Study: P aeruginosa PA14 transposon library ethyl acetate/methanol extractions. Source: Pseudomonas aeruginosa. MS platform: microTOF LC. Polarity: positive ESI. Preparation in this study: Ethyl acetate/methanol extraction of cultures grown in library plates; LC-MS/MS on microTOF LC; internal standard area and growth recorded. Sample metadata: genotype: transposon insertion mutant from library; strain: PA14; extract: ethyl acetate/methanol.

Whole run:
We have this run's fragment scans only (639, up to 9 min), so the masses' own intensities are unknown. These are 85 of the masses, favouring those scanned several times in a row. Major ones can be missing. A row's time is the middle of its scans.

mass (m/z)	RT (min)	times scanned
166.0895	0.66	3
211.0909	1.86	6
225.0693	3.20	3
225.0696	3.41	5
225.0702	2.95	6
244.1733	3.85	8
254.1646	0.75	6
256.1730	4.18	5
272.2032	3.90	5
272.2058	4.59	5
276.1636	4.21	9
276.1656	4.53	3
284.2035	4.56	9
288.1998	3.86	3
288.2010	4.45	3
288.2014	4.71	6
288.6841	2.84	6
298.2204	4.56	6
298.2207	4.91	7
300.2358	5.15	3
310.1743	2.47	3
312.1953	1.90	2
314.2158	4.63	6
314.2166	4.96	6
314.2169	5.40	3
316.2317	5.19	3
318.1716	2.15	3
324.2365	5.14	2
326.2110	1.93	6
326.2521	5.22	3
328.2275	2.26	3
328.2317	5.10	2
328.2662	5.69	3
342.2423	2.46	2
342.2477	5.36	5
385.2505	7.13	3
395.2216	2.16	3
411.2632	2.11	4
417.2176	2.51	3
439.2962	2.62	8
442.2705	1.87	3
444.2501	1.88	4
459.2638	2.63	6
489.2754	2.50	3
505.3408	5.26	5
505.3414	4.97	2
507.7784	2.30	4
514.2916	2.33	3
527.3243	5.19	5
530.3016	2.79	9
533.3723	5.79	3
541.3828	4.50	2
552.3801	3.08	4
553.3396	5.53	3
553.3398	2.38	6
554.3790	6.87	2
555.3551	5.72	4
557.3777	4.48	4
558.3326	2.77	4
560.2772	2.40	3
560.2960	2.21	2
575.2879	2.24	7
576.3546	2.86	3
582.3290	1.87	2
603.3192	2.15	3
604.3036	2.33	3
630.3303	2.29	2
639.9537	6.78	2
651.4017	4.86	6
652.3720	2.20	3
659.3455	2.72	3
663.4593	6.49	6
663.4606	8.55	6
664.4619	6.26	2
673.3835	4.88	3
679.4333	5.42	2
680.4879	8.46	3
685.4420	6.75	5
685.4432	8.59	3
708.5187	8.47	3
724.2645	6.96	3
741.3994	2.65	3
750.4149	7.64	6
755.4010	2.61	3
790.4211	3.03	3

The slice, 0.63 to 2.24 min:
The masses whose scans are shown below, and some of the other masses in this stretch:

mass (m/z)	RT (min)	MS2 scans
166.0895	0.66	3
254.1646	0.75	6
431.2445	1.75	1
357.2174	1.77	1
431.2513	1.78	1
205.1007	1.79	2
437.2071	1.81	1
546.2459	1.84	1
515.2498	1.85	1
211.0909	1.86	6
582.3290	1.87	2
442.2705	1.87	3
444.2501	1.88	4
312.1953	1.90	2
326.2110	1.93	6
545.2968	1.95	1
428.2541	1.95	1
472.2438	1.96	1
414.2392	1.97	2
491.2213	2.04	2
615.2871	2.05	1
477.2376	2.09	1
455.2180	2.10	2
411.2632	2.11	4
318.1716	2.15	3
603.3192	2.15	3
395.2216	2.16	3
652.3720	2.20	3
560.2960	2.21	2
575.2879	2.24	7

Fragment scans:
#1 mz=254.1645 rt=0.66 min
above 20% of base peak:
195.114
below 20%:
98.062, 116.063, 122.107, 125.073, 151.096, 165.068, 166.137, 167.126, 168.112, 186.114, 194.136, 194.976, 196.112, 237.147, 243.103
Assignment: Tentative composition C11H20N5O2+. This scan alone may not settle the call.
Structure candidates for C11H19N5O2 [M+H]+, most likely first:
Verpacamide A, NC(N)=NCCCC1NC(=O)C2CCCN2C1=O 0.21
other 0.79
Fragment ions:
168.112 C8H14N3O+ (loss of C3H6N2O)
195.114 C10H15N2O2+ (loss of CH5N3)

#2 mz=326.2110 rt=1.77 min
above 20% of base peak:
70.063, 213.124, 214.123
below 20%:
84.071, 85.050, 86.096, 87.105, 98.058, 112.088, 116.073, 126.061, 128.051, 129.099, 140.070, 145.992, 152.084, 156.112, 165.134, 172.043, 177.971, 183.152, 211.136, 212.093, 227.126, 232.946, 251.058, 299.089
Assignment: Ion C16H28N3O4+, likely [M+H]+ of C16H27N3O4; structure open. This scan alone may not settle the call.
Structure candidates for C16H27N3O4 [M+H]+, most likely first:
Ile-Pro-Pro, CCC(C)C(N)C(=O)N1CCCC1C(=O)N1CCCC1C(=O)O 0.27
Leu-Pro-Pro, CC(C)CC(N)C(=O)N1CCCC1C(=O)N1CCCC1C(=O)O 0.24
other 0.49
Fragment ions:
70.063 C4H8N+
86.096 C5H12N+
98.058 C5H8NO+
112.088 C5H10N3+
128.051 C9H6N+
140.070 C7H10NO2+
156.112 C7H14N3O+
212.093 C10H14NO4+
213.124 C10H17N2O3+
214.123 C14H16NO+
227.126 C12H19O4+ (loss of C4H9N3)

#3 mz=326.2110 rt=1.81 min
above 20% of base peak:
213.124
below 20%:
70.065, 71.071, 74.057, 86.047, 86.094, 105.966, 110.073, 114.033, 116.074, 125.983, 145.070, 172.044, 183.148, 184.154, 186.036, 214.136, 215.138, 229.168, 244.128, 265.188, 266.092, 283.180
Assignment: Ion C16H28N3O4+, likely [M+H]+ of C16H27N3O4; structure open. This scan alone may not settle the call.
Structure candidates for C16H27N3O4 [M+H]+, most likely first:
Ile-Pro-Pro, CCC(C)C(N)C(=O)N1CCCC1C(=O)N1CCCC1C(=O)O 0.27
Leu-Pro-Pro, CC(C)CC(N)C(=O)N1CCCC1C(=O)N1CCCC1C(=O)O 0.25
other 0.48
Fragment ions:
70.065 C4H8N+
125.983 C4NO4+
183.148 C10H19N2O+
213.124 C10H17N2O3+
244.128 C10H18N3O4+ (loss of C6H10)
265.188 C15H25N2O2+ (loss of CH3NO2)

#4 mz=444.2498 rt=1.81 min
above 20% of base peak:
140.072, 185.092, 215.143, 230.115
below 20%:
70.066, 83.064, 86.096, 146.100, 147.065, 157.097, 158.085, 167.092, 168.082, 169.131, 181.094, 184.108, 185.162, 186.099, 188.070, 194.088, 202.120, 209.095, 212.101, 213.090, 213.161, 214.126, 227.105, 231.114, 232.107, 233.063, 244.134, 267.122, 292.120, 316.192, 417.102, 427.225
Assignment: Ion C19H34N5O7+, likely [M+H]+ of C19H33N5O7; structure open.
Structure candidates for C19H33N5O7 [M+H]+, most likely first:
CC(C)C(NC(=O)C1CCCN1C(=O)C(NC(=O)C(N)CCC(N)=O)C(C)O)C(=O)O (in silico) 0.14
CC(C)C(NC(=O)C1CCCN1C(=O)C(CCC(N)=O)NC(=O)C(N)C(C)O)C(=O)O (in silico) 0.03
other 0.83
Fragment ions:
70.066 C4H8N+
86.096 C5H12N+
140.072 C7H10NO2+
157.097 C7H13N2O2+
168.082 C12H10N+
181.094 C4H13N4O4+
184.108 C8H14N3O2+
185.092 C8H13N2O3+
186.099 C6H12N5O2+
188.070 C11H10NO2+
202.120 C8H16N3O3+
209.095 C15H13O+
213.090 C14H13O2+
213.161 C11H21N2O2+
215.143 C15H19O+
227.105 C15H15O2+
231.114 C13H15N2O2+
232.107 C12H14N3O2+
233.063 C9H13O7+
244.134 C15H18NO2+
267.122 C14H19O5+

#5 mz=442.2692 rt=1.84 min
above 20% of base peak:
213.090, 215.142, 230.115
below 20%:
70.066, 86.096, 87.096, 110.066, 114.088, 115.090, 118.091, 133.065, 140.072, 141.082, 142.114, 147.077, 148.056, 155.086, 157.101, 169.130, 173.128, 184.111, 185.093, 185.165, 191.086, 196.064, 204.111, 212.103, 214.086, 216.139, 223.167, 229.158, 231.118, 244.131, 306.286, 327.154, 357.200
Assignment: Ion C20H36N5O6+, likely [M+H]+ of C20H35N5O6; structure open.
Fragment ions:
70.066 C4H8N+
86.096 C5H12N+
133.065 C9H9O+
140.072 C7H10NO2+
147.077 C5H11N2O3+
184.111 C13H14N+
185.093 C8H13N2O3+
185.165 C10H21N2O+
212.103 C9H14N3O3+
213.090 C14H13O2+
215.142 C15H19O+
244.131 C10H18N3O4+

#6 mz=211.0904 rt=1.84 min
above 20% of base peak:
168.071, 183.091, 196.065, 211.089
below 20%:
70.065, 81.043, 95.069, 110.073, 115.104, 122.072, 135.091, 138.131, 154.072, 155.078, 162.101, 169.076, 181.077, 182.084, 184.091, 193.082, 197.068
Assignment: Tentative composition C10H15N2OS+. Another ion of the same compound would help confirm this.
Fragment ions:
70.065 C4H8N+
211.089 C10H15N2OS+ (precursor)

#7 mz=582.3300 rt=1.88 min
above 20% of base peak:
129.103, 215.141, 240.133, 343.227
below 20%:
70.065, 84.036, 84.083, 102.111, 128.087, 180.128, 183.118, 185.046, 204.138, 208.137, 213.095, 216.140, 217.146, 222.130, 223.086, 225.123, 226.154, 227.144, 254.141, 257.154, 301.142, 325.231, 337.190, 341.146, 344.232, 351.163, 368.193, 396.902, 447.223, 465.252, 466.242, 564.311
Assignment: Ion C26H44N7O8+, likely [M+H]+ of C26H43N7O8; structure open. This scan alone may not settle the call.
Fragment ions:
70.065 C4H8N+
129.103 C6H13N2O+
183.118 C14H15+
204.138 C13H18NO+
216.140 C14H18NO+
223.086 C14H11N2O+
225.123 C11H17N2O3+
226.154 C11H20N3O2+
240.133 C11H18N3O3+
337.190 C16H25N4O4+
341.146 C14H21N4O6+
564.311 C26H42N7O7+ (loss of H2O)

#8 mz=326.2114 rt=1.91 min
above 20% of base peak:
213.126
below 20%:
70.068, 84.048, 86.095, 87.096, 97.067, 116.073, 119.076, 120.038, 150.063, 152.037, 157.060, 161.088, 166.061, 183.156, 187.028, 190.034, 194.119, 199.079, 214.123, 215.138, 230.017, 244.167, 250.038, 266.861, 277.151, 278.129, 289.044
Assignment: Ion C16H28N3O4+, likely [M+H]+ of C16H27N3O4; structure open. This scan alone may not settle the call.
Structure candidates for C16H27N3O4 [M+H]+, most likely first:
Ile-Pro-Pro, CCC(C)C(N)C(=O)N1CCCC1C(=O)N1CCCC1C(=O)O 0.25
Leu-Pro-Pro, CC(C)CC(N)C(=O)N1CCCC1C(=O)N1CCCC1C(=O)O 0.24
other 0.51
Fragment ions:
86.095 C5H12N+
166.061 C7H8N3O2+
194.119 C11H16NO2+
214.123 C14H16NO+

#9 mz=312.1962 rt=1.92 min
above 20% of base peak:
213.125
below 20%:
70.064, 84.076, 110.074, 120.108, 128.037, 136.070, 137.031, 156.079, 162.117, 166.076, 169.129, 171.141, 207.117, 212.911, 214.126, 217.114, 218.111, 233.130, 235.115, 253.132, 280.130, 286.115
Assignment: [M+H]+ of C15H25N3O4; a weak lead is Val-pro-pro, CC(C)C(N)C(=O)N1CCCC1C(=O)N1CCCC1C(=O)O or something close to it. This scan alone may not settle the call.
Structure candidates for C15H25N3O4 [M+H]+, most likely first:
Val-pro-pro, CC(C)C(N)C(=O)N1CCCC1C(=O)N1CCCC1C(=O)O 0.31
CCCC(N)C(=O)N1CCCC1C(=O)N1CCCC1C(=O)O (in silico) 0.04
other 0.65
Fragment ions:
70.064 C4H8N+
136.070 C3H10N3O3+
156.079 C11H10N+
218.111 C8H16N3O4+ (loss of C7H10)
233.130 C13H17N2O2+

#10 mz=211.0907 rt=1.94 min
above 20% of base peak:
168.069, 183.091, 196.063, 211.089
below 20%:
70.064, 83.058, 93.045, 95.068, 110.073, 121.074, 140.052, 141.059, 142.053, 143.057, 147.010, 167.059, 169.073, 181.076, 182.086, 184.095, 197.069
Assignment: The ion is C10H15N2OS+. Another ion of the same compound would help confirm this. Some main peaks are unassigned, so the spectrum may be mixed.

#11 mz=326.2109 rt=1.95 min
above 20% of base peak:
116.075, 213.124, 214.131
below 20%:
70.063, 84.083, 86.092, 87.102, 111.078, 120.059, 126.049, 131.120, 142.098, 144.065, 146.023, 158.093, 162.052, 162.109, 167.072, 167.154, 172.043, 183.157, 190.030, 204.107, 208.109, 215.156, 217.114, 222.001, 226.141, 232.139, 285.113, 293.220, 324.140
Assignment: Ion C16H28N3O4+, likely [M+H]+ of C16H27N3O4; structure open. This scan alone may not settle the call.
Structure candidates for C16H27N3O4 [M+H]+, most likely first:
Ile-Pro-Pro, CCC(C)C(N)C(=O)N1CCCC1C(=O)N1CCCC1C(=O)O 0.29
Leu-Pro-Pro, CC(C)CC(N)C(=O)N1CCCC1C(=O)N1CCCC1C(=O)O 0.28
other 0.43
Fragment ions:
142.098 C6H12N3O+
144.065 C6H10NO3+
158.093 C6H12N3O2+
162.052 C4H8N3O4+
167.072 C9H11O3+
167.154 C10H19N2+
213.124 C10H17N2O3+
215.156 C14H19N2+
226.141 C12H20NO3+

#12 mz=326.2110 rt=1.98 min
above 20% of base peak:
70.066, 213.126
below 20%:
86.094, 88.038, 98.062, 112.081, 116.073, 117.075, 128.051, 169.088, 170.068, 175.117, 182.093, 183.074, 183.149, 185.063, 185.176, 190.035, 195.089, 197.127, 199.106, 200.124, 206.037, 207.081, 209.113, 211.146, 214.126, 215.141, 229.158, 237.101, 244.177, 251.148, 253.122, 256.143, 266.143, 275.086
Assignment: Tentative composition C16H28N3O4+. This scan alone may not settle the call.
Structure candidates for C16H27N3O4 [M+H]+, most likely first:
Ile-Pro-Pro, CCC(C)C(N)C(=O)N1CCCC1C(=O)N1CCCC1C(=O)O 0.24
Leu-Pro-Pro, CC(C)CC(N)C(=O)N1CCCC1C(=O)N1CCCC1C(=O)O 0.22
other 0.54
Fragment ions:
70.066 C4H8N+
88.038 C3H6NO2+
128.051 C9H6N+
182.093 C8H12N3O2+
183.074 C8H11N2O3+
183.149 C10H19N2O+
197.127 C10H17N2O2+
199.106 C9H15N2O3+
211.146 C11H19N2O2+
256.143 C15H18N3O+

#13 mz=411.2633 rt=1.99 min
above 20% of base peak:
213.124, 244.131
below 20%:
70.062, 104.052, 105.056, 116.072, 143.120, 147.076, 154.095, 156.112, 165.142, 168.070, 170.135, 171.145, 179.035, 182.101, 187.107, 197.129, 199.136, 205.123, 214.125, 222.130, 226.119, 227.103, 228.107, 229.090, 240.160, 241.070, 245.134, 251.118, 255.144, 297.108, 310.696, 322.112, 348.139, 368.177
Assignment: [M+H]+ of C20H34N4O5; a weak lead is CC(C)C(N)C(=O)NC(C(=O)N1CCCC1C(=O)N1CCCC1C(=O)O)C(C)C or something close to it. Class: Polypeptides. This scan alone may not settle the call.
Fragment ions:
116.072 C5H10NO2+
147.076 C5H11N2O3+
197.129 C10H17N2O2+
213.124 C10H17N2O3+
227.103 C10H15N2O4+
244.131 C10H18N3O4+

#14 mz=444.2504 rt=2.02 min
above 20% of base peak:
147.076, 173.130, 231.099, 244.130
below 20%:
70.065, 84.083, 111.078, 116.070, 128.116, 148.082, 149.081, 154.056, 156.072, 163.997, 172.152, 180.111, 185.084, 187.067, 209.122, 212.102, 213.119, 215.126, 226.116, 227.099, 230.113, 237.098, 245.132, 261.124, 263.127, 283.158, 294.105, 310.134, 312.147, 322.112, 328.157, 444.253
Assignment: Ion C19H34N5O7+, likely [M+H]+ of C19H33N5O7; structure open. This scan alone may not settle the call.
Structure candidates for C19H33N5O7 [M+H]+, most likely first:
CC(C)C(NC(=O)C(N)C(C)O)C(=O)N1CCCC1C(=O)NC(CCC(N)=O)C(=O)O (in silico) 0.06
CCC(C)C(NC(=O)C(N)CO)C(=O)N1CCCC1C(=O)NC(CCC(N)=O)C(=O)O (in silico) 0.04
other 0.90
Fragment ions:
70.065 C4H8N+
116.070 C5H10NO2+
147.076 C5H11N2O3+
209.122 C6H17N4O4+
212.102 C9H14N3O3+
213.119 C5H17N4O5+
226.116 C5H16N5O5+
227.099 C5H15N4O6+
230.113 C9H16N3O4+
244.130 C10H18N3O4+
263.127 C15H19O4+
294.105 C8H16N5O7+
310.134 C9H20N5O7+

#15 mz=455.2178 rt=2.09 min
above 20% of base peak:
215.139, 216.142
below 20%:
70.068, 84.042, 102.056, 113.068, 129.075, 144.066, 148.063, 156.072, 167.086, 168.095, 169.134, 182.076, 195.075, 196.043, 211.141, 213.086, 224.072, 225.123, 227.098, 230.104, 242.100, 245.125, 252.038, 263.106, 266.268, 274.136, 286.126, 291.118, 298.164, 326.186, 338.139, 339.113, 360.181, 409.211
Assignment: Ion C20H31N4O8+, likely [M+H]+ of C20H30N4O8; structure open. This scan alone may not settle the call.
Structure candidates for C20H30N4O8 [M+H]+, most likely first:
CC(C)C(NC(=O)C1CCCN1C(=O)C(CCC(=O)O)NC(=O)C1CCC(=O)N1)C(=O)O (in silico) 0.13
other 0.87
Fragment ions:
102.056 C4H8NO2+
167.086 C13H11+
215.139 C10H19N2O3+
227.098 C5H15N4O6+
245.125 C9H17N4O4+
339.113 C17H15N4O4+

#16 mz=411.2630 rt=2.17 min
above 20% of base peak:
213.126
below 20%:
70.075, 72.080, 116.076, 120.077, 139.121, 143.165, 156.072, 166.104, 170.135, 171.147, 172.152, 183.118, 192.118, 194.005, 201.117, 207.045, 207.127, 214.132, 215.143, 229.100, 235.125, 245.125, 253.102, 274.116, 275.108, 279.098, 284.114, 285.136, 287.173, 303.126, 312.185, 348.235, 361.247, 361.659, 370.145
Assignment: [M+H]+ of C20H34N4O5; a weak lead is CC(C)C(N)C(=O)NC(C(=O)N1CCCC1C(=O)N1CCCC1C(=O)O)C(C)C or something close to it. This scan alone may not settle the call.
Fragment ions:
72.080 C4H10N+
120.077 C3H10N3O2+
139.121 C8H15N2+
171.147 C9H19N2O+
213.126 C15H17O+

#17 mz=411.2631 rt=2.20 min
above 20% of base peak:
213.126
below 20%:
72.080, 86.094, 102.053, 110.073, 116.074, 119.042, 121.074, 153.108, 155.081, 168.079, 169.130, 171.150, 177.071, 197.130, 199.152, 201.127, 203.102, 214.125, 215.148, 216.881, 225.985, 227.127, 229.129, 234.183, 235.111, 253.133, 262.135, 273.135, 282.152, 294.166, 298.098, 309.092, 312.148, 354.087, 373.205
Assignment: [M+H]+ of C20H34N4O5; a weak lead is CC(C)C(N)C(=O)NC(C(=O)N1CCCC1C(=O)N1CCCC1C(=O)O)C(C)C or something close to it. This scan alone may not settle the call.
Fragment ions:
72.080 C4H10N+
155.081 C7H11N2O2+
168.079 C12H10N+
171.150 C9H19N2O+
177.071 C14H9+
197.130 C10H17N2O2+
201.127 C14H17O+
203.102 C8H15N2O4+
214.125 C14H16NO+
227.127 C12H19O4+
229.129 C9H17N4O3+
235.111 C17H15O+
282.152 C18H20NO2+

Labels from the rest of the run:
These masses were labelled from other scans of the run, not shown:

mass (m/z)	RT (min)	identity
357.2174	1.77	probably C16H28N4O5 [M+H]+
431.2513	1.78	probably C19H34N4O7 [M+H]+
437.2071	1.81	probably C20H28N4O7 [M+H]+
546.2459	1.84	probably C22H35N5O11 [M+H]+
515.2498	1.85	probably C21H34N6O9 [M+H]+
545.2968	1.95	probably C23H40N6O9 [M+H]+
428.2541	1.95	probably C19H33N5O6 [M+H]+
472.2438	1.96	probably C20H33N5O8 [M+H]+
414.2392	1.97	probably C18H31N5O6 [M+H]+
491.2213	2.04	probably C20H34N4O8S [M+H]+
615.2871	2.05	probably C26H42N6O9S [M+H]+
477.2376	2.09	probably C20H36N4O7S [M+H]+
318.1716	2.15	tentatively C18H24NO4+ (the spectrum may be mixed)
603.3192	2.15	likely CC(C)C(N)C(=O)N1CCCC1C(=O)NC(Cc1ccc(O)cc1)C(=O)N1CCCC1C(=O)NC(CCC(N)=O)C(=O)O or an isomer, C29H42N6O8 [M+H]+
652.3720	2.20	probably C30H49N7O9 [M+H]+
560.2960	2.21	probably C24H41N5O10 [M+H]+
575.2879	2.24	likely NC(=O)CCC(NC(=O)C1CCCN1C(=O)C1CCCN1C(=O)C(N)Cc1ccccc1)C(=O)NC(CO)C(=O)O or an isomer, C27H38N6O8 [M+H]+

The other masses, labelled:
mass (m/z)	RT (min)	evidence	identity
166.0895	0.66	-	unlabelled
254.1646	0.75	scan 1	tentatively C11H20N5O2+
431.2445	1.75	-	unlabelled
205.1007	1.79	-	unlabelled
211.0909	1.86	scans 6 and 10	tentatively C10H15N2OS+
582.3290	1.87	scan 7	probably C26H43N7O8 [M+H]+
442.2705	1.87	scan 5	probably C20H35N5O6 [M+H]+
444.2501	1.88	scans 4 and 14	probably C19H33N5O7 [M+H]+
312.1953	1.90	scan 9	tentatively Val-pro-pro or an isomer, C15H25N3O4 [M+H]+
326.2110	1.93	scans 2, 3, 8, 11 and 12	probably C16H27N3O4 [M+H]+
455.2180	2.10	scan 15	probably C20H30N4O8 [M+H]+
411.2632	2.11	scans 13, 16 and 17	tentatively CC(C)C(N)C(=O)NC(C(=O)N1CCCC1C(=O)N1CCCC1C(=O)O)C(C)C or an isomer, C20H34N4O5 [M+H]+
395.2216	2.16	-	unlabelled